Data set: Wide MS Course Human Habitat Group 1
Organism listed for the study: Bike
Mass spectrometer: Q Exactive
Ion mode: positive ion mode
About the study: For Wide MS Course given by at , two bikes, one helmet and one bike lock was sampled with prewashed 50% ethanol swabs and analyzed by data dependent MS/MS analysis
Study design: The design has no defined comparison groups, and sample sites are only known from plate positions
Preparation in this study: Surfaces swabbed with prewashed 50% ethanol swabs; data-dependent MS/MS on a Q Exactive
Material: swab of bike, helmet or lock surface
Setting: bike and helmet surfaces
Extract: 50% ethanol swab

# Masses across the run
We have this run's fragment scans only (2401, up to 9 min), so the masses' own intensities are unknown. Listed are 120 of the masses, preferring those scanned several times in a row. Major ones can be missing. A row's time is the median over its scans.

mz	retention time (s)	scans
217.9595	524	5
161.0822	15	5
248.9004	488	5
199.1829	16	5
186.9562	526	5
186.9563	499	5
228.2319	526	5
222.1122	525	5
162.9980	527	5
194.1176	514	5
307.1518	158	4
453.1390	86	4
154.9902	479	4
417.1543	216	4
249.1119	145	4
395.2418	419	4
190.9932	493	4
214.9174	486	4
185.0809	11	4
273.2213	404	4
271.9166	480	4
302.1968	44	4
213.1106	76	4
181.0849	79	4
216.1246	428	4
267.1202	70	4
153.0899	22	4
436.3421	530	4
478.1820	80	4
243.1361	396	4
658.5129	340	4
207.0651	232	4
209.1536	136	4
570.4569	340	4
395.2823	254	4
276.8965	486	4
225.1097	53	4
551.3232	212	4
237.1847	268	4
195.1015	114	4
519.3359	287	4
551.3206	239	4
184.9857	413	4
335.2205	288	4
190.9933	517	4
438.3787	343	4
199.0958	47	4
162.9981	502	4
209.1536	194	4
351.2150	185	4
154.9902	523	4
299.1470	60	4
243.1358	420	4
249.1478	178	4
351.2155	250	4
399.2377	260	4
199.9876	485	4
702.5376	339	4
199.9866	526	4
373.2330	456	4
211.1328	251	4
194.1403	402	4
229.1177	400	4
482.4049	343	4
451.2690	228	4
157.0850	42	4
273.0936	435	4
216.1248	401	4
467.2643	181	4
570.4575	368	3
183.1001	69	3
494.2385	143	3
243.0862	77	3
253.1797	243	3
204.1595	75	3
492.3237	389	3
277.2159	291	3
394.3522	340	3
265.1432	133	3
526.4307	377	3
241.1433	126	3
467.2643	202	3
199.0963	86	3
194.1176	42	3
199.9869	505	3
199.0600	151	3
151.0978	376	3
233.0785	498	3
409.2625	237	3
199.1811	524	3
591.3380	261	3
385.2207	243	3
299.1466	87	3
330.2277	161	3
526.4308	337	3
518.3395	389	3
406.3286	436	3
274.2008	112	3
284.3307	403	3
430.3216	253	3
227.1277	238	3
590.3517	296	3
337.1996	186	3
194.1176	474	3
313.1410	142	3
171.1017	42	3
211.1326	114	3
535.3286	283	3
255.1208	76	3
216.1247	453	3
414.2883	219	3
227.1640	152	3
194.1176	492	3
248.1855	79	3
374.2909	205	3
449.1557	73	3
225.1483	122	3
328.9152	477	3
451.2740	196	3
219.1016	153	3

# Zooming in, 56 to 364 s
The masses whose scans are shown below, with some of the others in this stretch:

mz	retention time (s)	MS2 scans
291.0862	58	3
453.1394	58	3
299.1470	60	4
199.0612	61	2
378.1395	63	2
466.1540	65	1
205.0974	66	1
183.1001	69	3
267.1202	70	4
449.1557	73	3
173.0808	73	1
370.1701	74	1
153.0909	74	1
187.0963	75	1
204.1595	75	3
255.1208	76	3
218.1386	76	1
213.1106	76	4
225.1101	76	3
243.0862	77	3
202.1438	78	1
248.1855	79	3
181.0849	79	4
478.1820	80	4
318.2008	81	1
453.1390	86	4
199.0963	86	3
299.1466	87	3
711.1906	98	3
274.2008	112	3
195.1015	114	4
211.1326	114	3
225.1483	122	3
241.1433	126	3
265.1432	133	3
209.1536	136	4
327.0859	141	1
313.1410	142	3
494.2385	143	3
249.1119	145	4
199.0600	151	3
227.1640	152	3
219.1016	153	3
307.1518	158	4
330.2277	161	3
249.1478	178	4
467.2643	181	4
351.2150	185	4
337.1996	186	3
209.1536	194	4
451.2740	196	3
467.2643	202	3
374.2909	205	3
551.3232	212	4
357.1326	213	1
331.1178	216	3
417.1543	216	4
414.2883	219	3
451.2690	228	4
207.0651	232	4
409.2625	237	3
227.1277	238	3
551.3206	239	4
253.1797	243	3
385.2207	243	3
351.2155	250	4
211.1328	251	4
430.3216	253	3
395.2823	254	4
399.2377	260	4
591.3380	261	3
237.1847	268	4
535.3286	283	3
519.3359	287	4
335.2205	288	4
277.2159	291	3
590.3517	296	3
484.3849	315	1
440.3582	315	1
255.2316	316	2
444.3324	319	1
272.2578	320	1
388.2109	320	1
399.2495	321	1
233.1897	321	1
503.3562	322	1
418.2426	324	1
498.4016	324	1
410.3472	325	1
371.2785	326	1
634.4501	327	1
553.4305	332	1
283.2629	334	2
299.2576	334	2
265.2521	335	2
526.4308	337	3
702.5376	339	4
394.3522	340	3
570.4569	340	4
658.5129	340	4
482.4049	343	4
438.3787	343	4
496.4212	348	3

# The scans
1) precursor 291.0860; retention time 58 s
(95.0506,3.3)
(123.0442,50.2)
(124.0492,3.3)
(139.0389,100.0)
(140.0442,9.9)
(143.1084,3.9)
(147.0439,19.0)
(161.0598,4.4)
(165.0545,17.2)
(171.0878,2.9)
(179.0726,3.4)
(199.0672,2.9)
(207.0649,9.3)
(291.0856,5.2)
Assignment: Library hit: epicatechin; C15H14O6; [M+H]+; c1cc(C2Oc3cc(O)cc(O)c3CC2O)cc(O)c1O. Alternative with the same formula: 3`,4,4`,5,7-Pentahydroxyflavan (Oc1cc(O)c2c(c1)OC(c1ccc(O)c(O)c1)CC2O). (Flavonoids).
Assigned peaks:
  291.0856 C15H15O6+ (precursor)
  207.0649 C11H11O4+ (loss of C4H4O2)
  165.0545 C9H9O3+
  161.0598 C10H9O2+
  147.0439 C9H7O2+
  139.0389 C7H7O3+
  123.0442 C7H7O2+

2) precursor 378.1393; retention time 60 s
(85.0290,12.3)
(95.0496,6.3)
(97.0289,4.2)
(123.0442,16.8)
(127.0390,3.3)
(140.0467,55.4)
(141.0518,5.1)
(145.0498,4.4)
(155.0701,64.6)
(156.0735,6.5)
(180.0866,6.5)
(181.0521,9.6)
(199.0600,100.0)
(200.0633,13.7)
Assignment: Glucosyringic acid, COc1cc(C(=O)O)cc(OC)c1OC1OC(CO)C(O)C(O)C1O or a close isomer (C15H20O10, [M+NH4]+). Class: Tannins.
Candidates for C15H20O10 [M+NH4]+, with the chance of each:
  Glucosyringic acid, COc1cc(C(=O)O)cc(OC)c1OC1OC(CO)C(O)C(O)C1O 0.40
  Benzoic acid + 1O, 2MeO, O-Hex, COc1cc(C(=O)OC2OC(CO)C(O)C(O)C2O)cc(OC)c1O 0.12
  none of these 0.48
Assigned peaks:
  199.0600 C9H11O5+
  180.0866 C6H14NO5+
  155.0701 C8H11O3+
  145.0498 C6H9O4+
  140.0467 C7H8O3+•
  123.0442 C7H7O2+
  97.0289 C5H5O2+
  95.0496 C6H7O+
  85.0290 C4H5O2+

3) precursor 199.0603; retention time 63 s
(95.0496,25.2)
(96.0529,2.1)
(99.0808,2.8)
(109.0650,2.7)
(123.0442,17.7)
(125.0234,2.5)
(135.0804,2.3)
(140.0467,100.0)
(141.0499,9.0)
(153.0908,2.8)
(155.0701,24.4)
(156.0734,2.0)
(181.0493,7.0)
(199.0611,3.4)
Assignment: Syringic acid, C9H10O5, [M+H]+, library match (level 2). SMILES COc1cc(C(=O)O)cc(OC)c1O. Class: Benzenoids / Benzene and substituted derivatives.
Assigned peaks:
  199.0611 C9H11O5+ (precursor)
  181.0493 C9H9O4+ (loss of H2O)
  155.0701 C8H11O3+ (loss of CO2)
  140.0467 C7H8O3+•
  125.0234 C6H5O3+ (loss of C3H6O2)
  123.0442 C7H7O2+ (loss of C2H4O3)
  95.0496 C6H7O+

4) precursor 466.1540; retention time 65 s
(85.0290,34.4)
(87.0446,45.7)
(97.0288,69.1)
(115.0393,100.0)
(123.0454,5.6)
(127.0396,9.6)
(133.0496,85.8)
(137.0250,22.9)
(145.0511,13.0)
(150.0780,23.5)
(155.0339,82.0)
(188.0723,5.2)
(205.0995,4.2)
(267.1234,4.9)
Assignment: C18H28NO13+; most likely C18H24O13 as [M+NH4]+. No structure assigned.
Candidates for C18H24O13 [M+NH4]+, with the chance of each:
  O=C(OC1OC(COC2OCC(O)(CO)C2O)C(O)C(O)C1O)c1ccc(O)c(O)c1 0.13
  O=C(O)c1ccc(O)c(OC2OC(COC3OCC(O)(CO)C3O)C(O)C(O)C2O)c1 (in silico) 0.04
  O=C(O)c1ccc(OC2OC(COC3OCC(O)(CO)C3O)C(O)C(O)C2O)c(O)c1 (in silico) 0.04
  none of these 0.79
Assigned peaks:
  267.1234 C14H19O5+
  155.0339 C7H7O4+
  133.0496 C5H9O4+
  127.0396 C6H7O3+
  115.0393 C5H7O3+
  97.0288 C5H5O2+
  87.0446 C4H7O2+
  85.0290 C4H5O2+

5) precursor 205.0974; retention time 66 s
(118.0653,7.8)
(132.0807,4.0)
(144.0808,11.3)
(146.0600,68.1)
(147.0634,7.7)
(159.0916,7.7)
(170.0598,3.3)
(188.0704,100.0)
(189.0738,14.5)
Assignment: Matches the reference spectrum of Tryptophan. Formula C11H12N2O2, ion [M+H]+, structure NC(Cc1c[nH]c2ccccc12)C(=O)O. Alternative with the same formula: O=C(O)CNCc1c[nH]c2ccccc12. Class: Indoles and derivatives.
Assigned peaks:
  188.0704 C11H10NO2+ (loss of NH3)
  170.0598 C11H8NO+ (loss of H2O + NH3)
  159.0916 C10H11N2+ (loss of CH2O2)
  146.0600 C9H8NO+ (loss of C2H5NO)
  144.0808 C10H10N+ (loss of CH3NO2)
  132.0807 C9H10N+ (loss of C2H3NO2)
  118.0653 C8H8N+ (loss of C3H5NO2)

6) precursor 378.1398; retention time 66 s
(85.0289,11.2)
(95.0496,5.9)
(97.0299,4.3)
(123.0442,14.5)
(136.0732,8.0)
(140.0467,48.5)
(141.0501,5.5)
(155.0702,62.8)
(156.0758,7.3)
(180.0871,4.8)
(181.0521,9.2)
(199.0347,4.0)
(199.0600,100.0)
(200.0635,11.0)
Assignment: Glucosyringic acid, COc1cc(C(=O)O)cc(OC)c1OC1OC(CO)C(O)C(O)C1O or a close isomer (C15H20O10, [M+NH4]+). Class: Tannins.
Candidates for C15H20O10 [M+NH4]+, with the chance of each:
  Glucosyringic acid, COc1cc(C(=O)O)cc(OC)c1OC1OC(CO)C(O)C(O)C1O 0.40
  Benzoic acid + 1O, 2MeO, O-Hex, COc1cc(C(=O)OC2OC(CO)C(O)C(O)C2O)cc(OC)c1O 0.12
  none of these 0.48
Assigned peaks:
  199.0600 C9H11O5+
  180.0871 C6H14NO5+
  155.0702 C8H11O3+
  140.0467 C7H8O3+•
  123.0442 C7H7O2+
  95.0496 C6H7O+
  85.0289 C4H5O2+

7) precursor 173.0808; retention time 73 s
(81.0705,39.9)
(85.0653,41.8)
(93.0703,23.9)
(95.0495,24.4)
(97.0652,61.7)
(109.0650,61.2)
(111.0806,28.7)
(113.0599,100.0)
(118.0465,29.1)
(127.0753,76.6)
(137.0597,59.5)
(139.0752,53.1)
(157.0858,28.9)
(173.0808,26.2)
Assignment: Ion formula C8H13O4+; adduct and structure open.
Assigned peaks:
  173.0808 C8H13O4+ (precursor)
  137.0597 C8H9O2+ (loss of 2 H2O)
  127.0753 C7H11O2+ (loss of CH2O2)
  113.0599 C6H9O2+ (loss of C2H4O2)
  111.0806 C7H11O+ (loss of CH2O3)
  109.0650 C7H9O+ (loss of CH2O2 + H2O)
  97.0652 C6H9O+ (loss of C2H4O3)
  95.0495 C6H7O+ (loss of C2H6O3)
  93.0703 C7H9+ (loss of CH4O4)
  85.0653 C5H9O+ (loss of C3H4O3)
  81.0705 C6H9+ (loss of C2H4O4)

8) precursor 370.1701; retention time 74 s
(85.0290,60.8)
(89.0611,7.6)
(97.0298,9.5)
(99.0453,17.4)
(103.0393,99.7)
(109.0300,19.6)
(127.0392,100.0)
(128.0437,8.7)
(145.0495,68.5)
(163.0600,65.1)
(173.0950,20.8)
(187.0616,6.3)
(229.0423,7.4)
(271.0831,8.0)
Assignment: C14H28NO10+; most likely C14H24O10 as [M+NH4]+. No structure assigned. Class: Saccharolipids.
Candidates for C14H24O10 [M+NH4]+, with the chance of each:
  CCOC1OC(COC(=O)CC(C)(O)CC(=O)O)C(O)C(O)C1O 0.23
  CCOC1OC(CO)C(OC(=O)CC(C)(O)CC(=O)O)C(O)C1O 0.07
  none of these 0.70
Assigned peaks:
  163.0600 C6H11O5+
  145.0495 C6H9O4+
  127.0392 C6H7O3+
  103.0393 C4H7O3+
  85.0290 C4H5O2+

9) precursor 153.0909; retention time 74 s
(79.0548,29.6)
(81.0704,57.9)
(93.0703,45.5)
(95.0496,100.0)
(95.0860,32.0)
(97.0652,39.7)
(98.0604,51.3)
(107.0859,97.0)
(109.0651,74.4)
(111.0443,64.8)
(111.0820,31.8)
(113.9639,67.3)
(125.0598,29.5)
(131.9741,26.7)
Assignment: Ion formula C9H13O2+; adduct and structure open.
Assigned peaks:
  125.0598 C7H9O2+ (loss of C2H4)
  111.0443 C6H7O2+ (loss of C3H6)
  109.0651 C7H9O+ (loss of C2H4O)
  107.0859 C8H11+ (loss of CH2O2)
  97.0652 C6H9O+ (loss of C3H4O)
  95.0860 C7H11+ (loss of C2H2O2)
  95.0496 C6H7O+ (loss of C3H6O)
  93.0703 C7H9+ (loss of C2H4O2)
  81.0704 C6H9+ (loss of C3H4O2)
  79.0548 C6H7+ (loss of C3H6O2)

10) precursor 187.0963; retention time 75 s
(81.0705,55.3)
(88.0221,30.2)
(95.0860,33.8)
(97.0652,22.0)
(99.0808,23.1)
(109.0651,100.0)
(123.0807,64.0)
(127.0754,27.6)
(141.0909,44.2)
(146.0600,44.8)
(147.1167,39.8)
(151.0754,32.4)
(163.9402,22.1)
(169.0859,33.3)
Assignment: Tentative composition C9H15O4+.
Assigned peaks:
  169.0859 C9H13O3+ (loss of H2O)
  151.0754 C9H11O2+ (loss of 2 H2O)
  141.0909 C8H13O2+ (loss of CH2O2)
  127.0754 C7H11O2+ (loss of C2H4O2)
  109.0651 C7H9O+ (loss of C2H6O3)
  99.0808 C6H11O+ (loss of C3H4O3)
  97.0652 C6H9O+ (loss of C3H6O3)
  95.0860 C7H11+ (loss of C2H4O4)
  81.0705 C6H9+

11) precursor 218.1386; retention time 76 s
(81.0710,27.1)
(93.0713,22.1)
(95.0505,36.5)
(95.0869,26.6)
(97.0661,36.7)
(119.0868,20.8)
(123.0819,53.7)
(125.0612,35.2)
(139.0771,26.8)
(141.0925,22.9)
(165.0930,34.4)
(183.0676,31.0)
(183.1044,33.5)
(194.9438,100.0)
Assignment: Ion formula C10H20NO4+; adduct and structure open. This scan alone may not settle the call.

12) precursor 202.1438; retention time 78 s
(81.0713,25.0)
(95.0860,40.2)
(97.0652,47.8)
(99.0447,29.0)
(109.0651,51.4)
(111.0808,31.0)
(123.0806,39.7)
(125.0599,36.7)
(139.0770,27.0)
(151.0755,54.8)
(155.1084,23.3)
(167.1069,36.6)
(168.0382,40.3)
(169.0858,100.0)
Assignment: Ion formula C10H20NO3+; adduct and structure open.

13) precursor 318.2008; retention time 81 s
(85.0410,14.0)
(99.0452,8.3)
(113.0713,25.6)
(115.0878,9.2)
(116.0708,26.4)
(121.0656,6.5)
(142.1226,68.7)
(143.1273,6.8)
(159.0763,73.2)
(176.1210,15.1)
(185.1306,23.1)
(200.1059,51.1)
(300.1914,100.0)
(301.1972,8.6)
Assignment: Losses from the precursor: H2O to 300.1914. Formula candidates: C14H28N3O5+ 0.57. Top candidate: [M+H]+ of C14H27N3O5. Under C14H28N3O5+: fragments: 300.1914 C14H26N3O4+, 159.0763 C6H11N2O3+, 142.1226 C8H16NO+, 121.0656 C8H9O+, 116.0708 C5H10NO2+, 113.0713 C5H9N2O+. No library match.

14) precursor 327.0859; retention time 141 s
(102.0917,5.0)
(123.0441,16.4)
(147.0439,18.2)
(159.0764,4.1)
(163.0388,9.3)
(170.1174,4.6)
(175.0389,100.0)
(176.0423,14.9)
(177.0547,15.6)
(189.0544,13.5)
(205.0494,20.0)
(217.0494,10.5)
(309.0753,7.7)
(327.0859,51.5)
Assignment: Ion formula C18H15O6+; adduct and structure open. Class: Flavonoids.
Assigned peaks:
  327.0859 C18H15O6+ (precursor)
  309.0753 C18H13O5+ (loss of H2O)
  217.0494 C12H9O4+
  205.0494 C11H9O4+
  189.0544 C11H9O3+
  177.0547 C10H9O3+
  175.0389 C10H7O3+
  163.0388 C9H7O3+
  147.0439 C9H7O2+
  123.0441 C7H7O2+

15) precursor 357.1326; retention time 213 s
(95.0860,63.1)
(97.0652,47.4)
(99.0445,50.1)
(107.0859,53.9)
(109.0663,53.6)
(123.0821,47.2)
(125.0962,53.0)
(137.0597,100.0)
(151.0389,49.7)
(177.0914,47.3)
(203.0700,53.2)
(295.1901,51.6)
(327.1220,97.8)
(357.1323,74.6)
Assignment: Tentative composition C20H21O6+.
Assigned peaks:
  357.1323 C20H21O6+ (precursor)
  327.1220 C19H19O5+ (loss of CH2O)
  203.0700 C12H11O3+
  177.0914 C11H13O2+
  151.0389 C8H7O3+
  137.0597 C8H9O2+
  107.0859 C8H11+
  99.0445 C5H7O2+
  97.0652 C6H9O+
  95.0860 C7H11+

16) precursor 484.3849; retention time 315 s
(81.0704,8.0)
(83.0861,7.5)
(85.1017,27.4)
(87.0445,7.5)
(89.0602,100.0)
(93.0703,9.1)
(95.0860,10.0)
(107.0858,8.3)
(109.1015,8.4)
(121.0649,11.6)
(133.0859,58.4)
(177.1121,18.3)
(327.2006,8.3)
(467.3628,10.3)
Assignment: C24H54NO8+; most likely C24H50O8 as [M+NH4]+. No structure assigned. Class: Organooxygen compounds.
Candidates for C24H50O8 [M+NH4]+, with the chance of each:
  CCCCCCCCCCOCCOCCOCCOCCOCCOCCOCCO 0.50
  none of these 0.50
Assigned peaks:
  327.2006 C14H31O8+
  177.1121 C8H17O4+
  121.0649 C8H9O+
  109.1015 C8H13+
  107.0858 C8H11+
  95.0860 C7H11+
  93.0703 C7H9+
  89.0602 C4H9O2+
  87.0445 C4H7O2+
  85.1017 C6H13+
  83.0861 C6H11+
  81.0704 C6H9+

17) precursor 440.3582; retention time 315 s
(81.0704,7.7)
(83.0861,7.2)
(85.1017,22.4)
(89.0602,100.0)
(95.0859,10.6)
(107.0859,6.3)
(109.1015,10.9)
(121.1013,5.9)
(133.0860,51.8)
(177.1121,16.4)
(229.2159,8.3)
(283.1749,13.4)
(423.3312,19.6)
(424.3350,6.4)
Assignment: C22H50NO7+; most likely C22H46O7 as [M+NH4]+. No structure assigned. Class: Organooxygen compounds.
Candidates for C22H46O7 [M+NH4]+, with the chance of each:
  CCCCCCCCCCOCCOCCOCCOCCOCCOCCO 0.45
  CC(C)CCCCCCCOCCOCCOCCOCCOCCOCCO 0.06
  none of these 0.49
Assigned peaks:
  423.3312 C22H47O7+ (loss of NH3)
  283.1749 C12H27O7+
  229.2159 C14H29O2+
  177.1121 C8H17O4+
  109.1015 C8H13+
  107.0859 C8H11+
  95.0859 C7H11+
  89.0602 C4H9O2+
  85.1017 C6H13+
  83.0861 C6H11+
  81.0704 C6H9+

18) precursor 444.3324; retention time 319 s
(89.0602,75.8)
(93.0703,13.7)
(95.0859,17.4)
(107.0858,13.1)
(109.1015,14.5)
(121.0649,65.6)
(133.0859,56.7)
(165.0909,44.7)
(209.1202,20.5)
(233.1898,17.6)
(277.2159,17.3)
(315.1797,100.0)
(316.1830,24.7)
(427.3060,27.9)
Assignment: Ion formula C24H46NO6+; adduct and structure open. Class: Benzene and substituted derivatives.
Assigned peaks:
  427.3060 C24H43O6+ (loss of NH3)
  315.1797 C16H27O6+
  233.1898 C16H25O+
  209.1202 C15H15N+•
  165.0909 C10H13O2+
  121.0649 C8H9O+
  109.1015 C8H13+
  107.0858 C8H11+
  95.0859 C7H11+
  93.0703 C7H9+

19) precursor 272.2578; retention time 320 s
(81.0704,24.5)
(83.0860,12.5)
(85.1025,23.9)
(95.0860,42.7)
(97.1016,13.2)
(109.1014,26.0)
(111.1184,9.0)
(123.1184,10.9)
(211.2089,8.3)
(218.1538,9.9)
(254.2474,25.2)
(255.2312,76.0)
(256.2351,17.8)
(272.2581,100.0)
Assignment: [M+H]+ of C16H33NO2; a weak lead is Myristoyl Ethanolamide, CCCCCCCCCCCCCC(=O)NCCO or something close to it. Class: Organonitrogen compounds.
Assigned peaks:
  272.2581 C16H34NO2+ (precursor)
  255.2312 C16H31O2+ (loss of NH3)
  254.2474 C16H32NO+ (loss of H2O)
  109.1014 C8H13+
  97.1016 C7H13+
  95.0860 C7H11+
  83.0860 C6H11+
  81.0704 C6H9+

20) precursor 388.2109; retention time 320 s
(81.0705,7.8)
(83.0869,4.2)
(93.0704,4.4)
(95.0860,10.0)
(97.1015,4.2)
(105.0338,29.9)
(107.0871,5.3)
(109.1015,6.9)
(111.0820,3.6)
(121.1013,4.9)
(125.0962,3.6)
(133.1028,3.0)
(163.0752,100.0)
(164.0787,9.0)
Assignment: Ion formula C22H30NO5+; adduct and structure open.
Assigned peaks:
  163.0752 C10H11O2+
  109.1015 C8H13+
  105.0338 C7H5O+
  97.1015 C7H13+
  95.0860 C7H11+
  93.0704 C7H9+
  81.0705 C6H9+

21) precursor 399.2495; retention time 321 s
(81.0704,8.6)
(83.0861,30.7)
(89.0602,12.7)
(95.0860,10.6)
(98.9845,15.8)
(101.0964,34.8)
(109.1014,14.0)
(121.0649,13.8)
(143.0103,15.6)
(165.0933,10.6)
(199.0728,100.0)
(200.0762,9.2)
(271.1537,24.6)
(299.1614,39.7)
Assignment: Tri(butoxyethyl)phosphate, CCCCOCCOP(=O)(OCCOCCCC)OCCOCCCC or a close isomer (C18H39O7P, [M+H]+). Class: Organic phosphoric acids and derivatives.
Candidates for C18H39O7P [M+H]+, with the chance of each:
  Tri(butoxyethyl)phosphate, CCCCOCCOP(=O)(OCCOCCCC)OCCOCCCC 0.43
  none of these 0.57
Assigned peaks:
  299.1614 C12H28O6P+
  199.0728 C6H16O5P+
  143.0103 C2H8O5P+
  121.0649 C8H9O+
  109.1014 C8H13+
  101.0964 C6H13O+
  98.9845 H4O4P+
  95.0860 C7H11+
  89.0602 C4H9O2+
  83.0861 C6H11+
  81.0704 C6H9+

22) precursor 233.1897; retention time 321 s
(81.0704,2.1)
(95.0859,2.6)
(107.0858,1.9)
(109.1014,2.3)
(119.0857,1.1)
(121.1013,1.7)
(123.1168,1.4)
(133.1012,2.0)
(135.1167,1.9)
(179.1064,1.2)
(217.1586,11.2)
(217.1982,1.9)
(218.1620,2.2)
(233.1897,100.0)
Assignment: Tentative composition C16H25O+.
Assigned peaks:
  233.1897 C16H25O+ (precursor)
  217.1586 C15H21O+ (loss of CH4)
  135.1167 C10H15+ (loss of C6H10O)
  123.1168 C9H15+
  119.0857 C9H11+
  109.1014 C8H13+
  107.0858 C8H11+
  95.0859 C7H11+
  81.0704 C6H9+

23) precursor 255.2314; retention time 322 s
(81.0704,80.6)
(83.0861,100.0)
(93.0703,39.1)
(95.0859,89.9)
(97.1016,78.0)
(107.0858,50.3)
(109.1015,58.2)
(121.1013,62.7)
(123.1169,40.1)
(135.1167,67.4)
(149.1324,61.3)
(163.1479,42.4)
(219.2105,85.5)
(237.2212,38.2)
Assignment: Appears at about the same time as scan 19, and the two masses fit one molecule, C16H33NO2, as [M+H]+ there and [M+H-NH3]+ here. That would make the ion C16H31O2+.
Assigned peaks:
  237.2212 C16H29O+ (loss of H2O)
  219.2105 C16H27+ (loss of 2 H2O)
  135.1167 C10H15+
  123.1169 C9H15+
  109.1015 C8H13+
  107.0858 C8H11+
  97.1016 C7H13+
  95.0859 C7H11+
  93.0703 C7H9+
  83.0861 C6H11+
  81.0704 C6H9+

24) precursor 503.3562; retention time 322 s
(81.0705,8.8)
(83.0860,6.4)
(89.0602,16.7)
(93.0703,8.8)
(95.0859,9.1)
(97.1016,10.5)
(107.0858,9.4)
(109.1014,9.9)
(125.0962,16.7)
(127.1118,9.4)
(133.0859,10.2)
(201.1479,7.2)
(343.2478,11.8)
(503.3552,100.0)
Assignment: C25H52NaO8+; most likely C25H52O8 as [M+Na]+. No structure assigned. Class: Organooxygen compounds. Another ion of the same compound would help confirm this.
Assigned peaks:
  503.3552 C25H52NaO8+ (precursor)
  201.1479 C11H21O3+
  127.1118 C8H15O+
  109.1014 C8H13+
  107.0858 C8H11+
  97.1016 C7H13+
  95.0859 C7H11+
  93.0703 C7H9+
  89.0602 C4H9O2+
  83.0860 C6H11+
  81.0705 C6H9+

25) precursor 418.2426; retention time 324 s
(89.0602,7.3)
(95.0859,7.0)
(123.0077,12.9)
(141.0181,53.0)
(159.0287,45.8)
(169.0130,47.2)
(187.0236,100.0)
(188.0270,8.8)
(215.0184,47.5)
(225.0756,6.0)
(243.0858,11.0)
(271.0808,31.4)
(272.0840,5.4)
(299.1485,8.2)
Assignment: C20H36NO8+; most likely C20H32O8 as [M+NH4]+. No structure assigned. Class: Carboxylic acids and derivatives.
Assigned peaks:
  299.1485 C15H23O6+
  243.0858 C11H15O6+
  225.0756 C11H13O5+
  215.0184 C8H7O7+
  187.0236 C7H7O6+
  169.0130 C7H5O5+
  159.0287 C6H7O5+
  141.0181 C6H5O4+
  95.0859 C7H11+
  89.0602 C4H9O2+

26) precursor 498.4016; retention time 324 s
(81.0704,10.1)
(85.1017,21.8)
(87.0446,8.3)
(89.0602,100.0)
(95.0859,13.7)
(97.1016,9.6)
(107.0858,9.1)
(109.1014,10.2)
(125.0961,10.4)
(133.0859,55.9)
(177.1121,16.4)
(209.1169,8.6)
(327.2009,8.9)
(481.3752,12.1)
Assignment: Appears at about the same time as scan 24, and together they fit one molecule, C25H52O8, as [M+Na]+ there and [M+NH4]+ here. [M+NH4]+ of C25H52O8; a weak lead is CCCCCCCCCCCOCCOCCOCCOCCOCCOCCOCCO or something close to it. Class: Organooxygen compounds.
Candidates for C25H52O8 [M+NH4]+, with the chance of each:
  CCCCCCCCCCCOCCOCCOCCOCCOCCOCCOCCO 0.37
  none of these 0.63
Assigned peaks:
  481.3752 C25H53O8+ (loss of NH3)
  327.2009 C14H31O8+
  209.1169 C12H17O3+
  177.1121 C8H17O4+
  109.1014 C8H13+
  107.0858 C8H11+
  97.1016 C7H13+
  95.0859 C7H11+
  89.0602 C4H9O2+
  87.0446 C4H7O2+
  85.1017 C6H13+
  81.0704 C6H9+

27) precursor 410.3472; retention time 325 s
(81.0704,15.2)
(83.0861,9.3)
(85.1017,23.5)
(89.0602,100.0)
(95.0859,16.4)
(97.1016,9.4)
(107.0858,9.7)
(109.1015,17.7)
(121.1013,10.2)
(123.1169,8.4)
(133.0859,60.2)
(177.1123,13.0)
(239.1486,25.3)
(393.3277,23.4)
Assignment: C21H48NO6+; most likely C21H44O6 as [M+NH4]+. No structure assigned. Class: Organooxygen compounds.
Candidates for C21H44O6 [M+NH4]+, with the chance of each:
  2-[2-[2-[2-(2-undecoxyethoxy)ethoxy]ethoxy]ethoxy]ethanol, CCCCCCCCCCCOCCOCCOCCOCCOCCO 0.22
  CCCCCCCCCC(C)OCCOCCOCCOCCOCCO 0.13
  none of these 0.65
Assigned peaks:
  239.1486 C10H23O6+
  123.1169 C9H15+
  109.1015 C8H13+
  107.0858 C8H11+
  97.1016 C7H13+
  95.0859 C7H11+
  85.1017 C6H13+
  83.0861 C6H11+
  81.0704 C6H9+

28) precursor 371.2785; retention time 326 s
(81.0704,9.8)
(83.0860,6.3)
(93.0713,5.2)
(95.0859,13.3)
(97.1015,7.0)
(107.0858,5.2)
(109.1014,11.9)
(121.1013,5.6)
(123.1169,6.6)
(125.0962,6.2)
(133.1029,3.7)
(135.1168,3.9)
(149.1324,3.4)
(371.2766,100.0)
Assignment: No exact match. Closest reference: FA 18:1;O2 ([M+H]+ 315.2530), shifted by +56.0262 (+C3H4O). So [M+H]+ of C21H38O5. The formula is firmer than the structure.
Assigned peaks:
  371.2766 C21H39O5+ (precursor)
  149.1324 C11H17+
  135.1168 C10H15+
  123.1169 C9H15+
  109.1014 C8H13+
  107.0858 C8H11+
  97.1015 C7H13+
  95.0859 C7H11+
  83.0860 C6H11+
  81.0704 C6H9+

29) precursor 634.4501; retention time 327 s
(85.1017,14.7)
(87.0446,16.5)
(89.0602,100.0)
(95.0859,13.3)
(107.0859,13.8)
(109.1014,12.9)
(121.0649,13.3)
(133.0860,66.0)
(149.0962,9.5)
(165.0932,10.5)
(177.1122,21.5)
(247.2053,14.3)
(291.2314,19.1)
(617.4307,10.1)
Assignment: Tentative: Nonoxynol-9 (C33H60O10, [M+NH4]+), CCCCCCCCCc1ccc(OCCOCCOCCOCCOCCOCCOCCOCCOCCO)cc1, or a close isomer. Compound class: Benzenoids / Phenol ethers.
Assigned peaks:
  291.2314 C19H31O2+
  247.2053 C17H27O+
  177.1122 C8H17O4+
  121.0649 C8H9O+
  89.0602 C4H9O2+
  87.0446 C4H7O2+
  85.1017 C6H13+

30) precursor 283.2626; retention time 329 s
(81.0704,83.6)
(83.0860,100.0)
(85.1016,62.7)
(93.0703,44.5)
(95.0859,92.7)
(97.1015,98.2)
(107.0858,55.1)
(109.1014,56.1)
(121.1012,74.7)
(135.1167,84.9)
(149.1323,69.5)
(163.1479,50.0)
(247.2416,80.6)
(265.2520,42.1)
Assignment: Ion formula C18H35O2+; adduct and structure open.
Assigned peaks:
  265.2520 C18H33O+ (loss of H2O)
  247.2416 C18H31+ (loss of 2 H2O)
  149.1323 C11H17+
  135.1167 C10H15+
  109.1014 C8H13+
  107.0858 C8H11+
  97.1015 C7H13+
  95.0859 C7H11+
  93.0703 C7H9+
  85.1016 C6H13+
  83.0860 C6H11+
  81.0704 C6H9+

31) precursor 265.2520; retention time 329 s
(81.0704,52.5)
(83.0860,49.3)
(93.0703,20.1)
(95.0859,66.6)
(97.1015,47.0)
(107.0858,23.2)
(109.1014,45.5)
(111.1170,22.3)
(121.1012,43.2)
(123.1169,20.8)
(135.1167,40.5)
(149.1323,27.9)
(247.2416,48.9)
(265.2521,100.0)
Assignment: Ion formula C18H33O+; adduct and structure open. Class: Fatty Acyls.
Assigned peaks:
  265.2521 C18H33O+ (precursor)
  247.2416 C18H31+ (loss of H2O)
  149.1323 C11H17+
  135.1167 C10H15+
  123.1169 C9H15+
  111.1170 C8H15+
  109.1014 C8H13+
  107.0858 C8H11+
  97.1015 C7H13+
  95.0859 C7H11+
  93.0703 C7H9+
  83.0860 C6H11+
  81.0704 C6H9+

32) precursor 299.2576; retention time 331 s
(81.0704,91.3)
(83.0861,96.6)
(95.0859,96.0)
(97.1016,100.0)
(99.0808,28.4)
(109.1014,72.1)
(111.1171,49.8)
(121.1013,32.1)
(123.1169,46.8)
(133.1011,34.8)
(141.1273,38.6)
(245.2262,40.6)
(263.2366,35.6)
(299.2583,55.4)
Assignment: Ion formula C18H35O3+; adduct and structure open.
Assigned peaks:
  299.2583 C18H35O3+ (precursor)
  263.2366 C18H31O+ (loss of 2 H2O)
  245.2262 C18H29+ (loss of 3 H2O)
  141.1273 C9H17O+
  123.1169 C9H15+
  111.1171 C8H15+
  109.1014 C8H13+
  99.0808 C6H11O+
  97.1016 C7H13+
  95.0859 C7H11+
  83.0861 C6H11+
  81.0704 C6H9+

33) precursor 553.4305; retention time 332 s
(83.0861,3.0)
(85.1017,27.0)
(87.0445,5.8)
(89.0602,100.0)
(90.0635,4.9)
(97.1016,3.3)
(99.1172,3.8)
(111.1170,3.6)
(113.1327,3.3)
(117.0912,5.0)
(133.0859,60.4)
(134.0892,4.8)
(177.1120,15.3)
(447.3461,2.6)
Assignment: Ion formula C29H61O9+; adduct and structure open. Class: Organooxygen compounds.
Assigned peaks:
  177.1120 C8H17O4+
  117.0912 C6H13O2+
  89.0602 C4H9O2+
  87.0445 C4H7O2+
  85.1017 C6H13+

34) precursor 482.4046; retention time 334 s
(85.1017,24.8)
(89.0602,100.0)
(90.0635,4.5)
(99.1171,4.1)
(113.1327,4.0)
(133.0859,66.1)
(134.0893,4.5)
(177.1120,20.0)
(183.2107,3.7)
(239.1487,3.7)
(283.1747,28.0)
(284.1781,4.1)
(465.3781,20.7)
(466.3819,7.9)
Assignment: C25H56NO7+; most likely C25H52O7 as [M+NH4]+. No structure assigned. Class: Organooxygen compounds.
Assigned peaks:
  465.3781 C25H53O7+ (loss of NH3)
  283.1747 C12H27O7+
  113.1327 C8H17+
  99.1171 C7H15+
  85.1017 C6H13+

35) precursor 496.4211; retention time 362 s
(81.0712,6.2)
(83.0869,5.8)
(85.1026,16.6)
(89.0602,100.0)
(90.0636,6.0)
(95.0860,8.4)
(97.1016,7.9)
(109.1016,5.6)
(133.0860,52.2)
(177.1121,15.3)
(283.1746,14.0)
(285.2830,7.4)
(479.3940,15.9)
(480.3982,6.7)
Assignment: [M+NH4]+ of C26H54O7; a weak lead is 3,6,9,12,15,18-Hexaoxadotriacontan-1-ol, CCCCCCCCCCCCCCOCCOCCOCCOCCOCCOCCO or something close to it. Class: Organooxygen compounds.
Assigned peaks:
  479.3940 C26H55O7+ (loss of NH3)
  283.1746 C12H27O7+
  109.1016 C8H13+
  97.1016 C7H13+
  95.0860 C7H11+

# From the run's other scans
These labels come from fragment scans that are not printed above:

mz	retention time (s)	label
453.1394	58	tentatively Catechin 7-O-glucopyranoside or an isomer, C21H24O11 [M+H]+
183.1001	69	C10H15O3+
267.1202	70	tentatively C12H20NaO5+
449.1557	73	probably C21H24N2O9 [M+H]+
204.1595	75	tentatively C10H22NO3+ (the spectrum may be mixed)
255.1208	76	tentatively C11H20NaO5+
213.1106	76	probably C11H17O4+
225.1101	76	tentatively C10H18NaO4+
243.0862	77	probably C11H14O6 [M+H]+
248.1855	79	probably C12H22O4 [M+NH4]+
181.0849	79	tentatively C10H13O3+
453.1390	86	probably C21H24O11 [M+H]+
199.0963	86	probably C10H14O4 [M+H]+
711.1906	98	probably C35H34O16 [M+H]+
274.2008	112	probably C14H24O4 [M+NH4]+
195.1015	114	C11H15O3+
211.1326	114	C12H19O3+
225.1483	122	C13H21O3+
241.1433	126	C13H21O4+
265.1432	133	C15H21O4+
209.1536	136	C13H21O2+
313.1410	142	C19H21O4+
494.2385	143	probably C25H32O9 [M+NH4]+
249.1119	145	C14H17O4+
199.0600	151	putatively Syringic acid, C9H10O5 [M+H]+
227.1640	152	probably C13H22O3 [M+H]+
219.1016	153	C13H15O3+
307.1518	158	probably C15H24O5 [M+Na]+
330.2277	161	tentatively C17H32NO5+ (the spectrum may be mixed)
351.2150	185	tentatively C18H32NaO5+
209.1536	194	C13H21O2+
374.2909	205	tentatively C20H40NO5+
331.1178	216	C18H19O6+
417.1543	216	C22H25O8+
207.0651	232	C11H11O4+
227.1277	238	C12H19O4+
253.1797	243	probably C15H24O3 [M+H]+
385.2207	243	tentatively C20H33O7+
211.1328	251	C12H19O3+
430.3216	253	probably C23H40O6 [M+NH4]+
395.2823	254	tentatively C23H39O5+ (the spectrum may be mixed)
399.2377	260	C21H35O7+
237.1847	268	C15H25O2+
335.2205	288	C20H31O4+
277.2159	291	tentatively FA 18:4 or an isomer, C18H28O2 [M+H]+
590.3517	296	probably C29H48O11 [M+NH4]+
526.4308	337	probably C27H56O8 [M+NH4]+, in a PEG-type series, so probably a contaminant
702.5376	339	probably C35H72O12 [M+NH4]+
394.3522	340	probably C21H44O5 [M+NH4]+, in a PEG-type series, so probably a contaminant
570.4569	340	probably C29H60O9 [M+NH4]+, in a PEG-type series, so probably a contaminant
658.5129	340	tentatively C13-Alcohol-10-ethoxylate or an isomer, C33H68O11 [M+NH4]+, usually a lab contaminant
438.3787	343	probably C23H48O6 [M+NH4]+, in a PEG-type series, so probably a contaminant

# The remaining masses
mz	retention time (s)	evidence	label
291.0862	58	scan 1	putatively epicatechin or an isomer, C15H14O6 [M+H]+
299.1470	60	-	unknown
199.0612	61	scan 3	putatively Syringic acid, C9H10O5 [M+H]+
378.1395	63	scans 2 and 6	Glucosyringic acid or an isomer, C15H20O10 [M+NH4]+
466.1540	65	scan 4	probably C18H24O13 [M+NH4]+
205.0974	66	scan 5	putatively Tryptophan or an isomer, C11H12N2O2 [M+H]+
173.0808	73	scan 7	C8H13O4+
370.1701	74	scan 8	probably C14H24O10 [M+NH4]+
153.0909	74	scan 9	C9H13O2+
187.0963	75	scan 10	tentatively C9H15O4+
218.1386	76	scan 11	probably C10H20NO4+
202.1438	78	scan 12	probably C10H20NO3+
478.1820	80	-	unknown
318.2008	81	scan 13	unknown
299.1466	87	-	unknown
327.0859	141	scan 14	C18H15O6+
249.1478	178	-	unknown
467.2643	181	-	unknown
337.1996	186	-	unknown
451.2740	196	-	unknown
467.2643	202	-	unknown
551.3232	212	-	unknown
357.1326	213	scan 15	tentatively C20H21O6+
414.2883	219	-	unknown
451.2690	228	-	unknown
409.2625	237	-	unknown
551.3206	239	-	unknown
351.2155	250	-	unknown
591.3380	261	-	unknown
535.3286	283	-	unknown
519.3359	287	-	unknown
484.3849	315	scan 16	probably C24H50O8 [M+NH4]+
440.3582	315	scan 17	probably C22H46O7 [M+NH4]+
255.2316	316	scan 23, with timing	probably [M+H-NH3]+ of the molecule that gives 272.2578 (tentatively Myristoyl Ethanolamide or an isomer)
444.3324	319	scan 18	C24H46NO6+
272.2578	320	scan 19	tentatively Myristoyl Ethanolamide or an isomer, C16H33NO2 [M+H]+
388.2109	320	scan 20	C22H30NO5+
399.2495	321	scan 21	Tri(butoxyethyl)phosphate or an isomer, C18H39O7P [M+H]+, usually a lab contaminant
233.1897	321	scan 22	tentatively C16H25O+
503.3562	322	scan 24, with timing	probably [M+Na]+ of the molecule that gives 498.4016 (tentatively CCCCCCCCCCCOCCOCCOCCOCCOCCOCCOCCO or an isomer), usually a lab contaminant
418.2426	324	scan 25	probably C20H32O8 [M+NH4]+
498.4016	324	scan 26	tentatively CCCCCCCCCCCOCCOCCOCCOCCOCCOCCOCCO or an isomer, C25H52O8 [M+NH4]+, usually a lab contaminant
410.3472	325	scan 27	probably C21H44O6 [M+NH4]+
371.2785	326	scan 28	probably C21H38O5 [M+H]+
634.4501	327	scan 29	tentatively Nonoxynol-9 or an isomer, C33H60O10 [M+NH4]+, usually a lab contaminant
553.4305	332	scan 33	C29H61O9+, in a PEG-type series, so probably a contaminant
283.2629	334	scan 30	C18H35O2+
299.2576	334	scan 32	C18H35O3+
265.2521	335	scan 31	C18H33O+
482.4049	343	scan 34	probably C25H52O7 [M+NH4]+, in a PEG-type series, so probably a contaminant
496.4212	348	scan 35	tentatively 3,6,9,12,15,18-Hexaoxadotriacontan-1-ol or an isomer, C26H54O7 [M+NH4]+, usually a lab contaminant

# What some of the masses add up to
- At 320 s, 2 masses probably come from one molecule, tentatively Myristoyl Ethanolamide or an isomer (C16H33NO2): 272.2578 [M+H]+ and 255.2316 [M+H-NH3]+.
- At 324 s, 2 masses probably come from one molecule, tentatively CCCCCCCCCCCOCCOCCOCCOCCOCCOCCOCCO or an isomer (C25H52O8), usually a lab contaminant: 498.4016 [M+NH4]+ and 503.3562 [M+Na]+.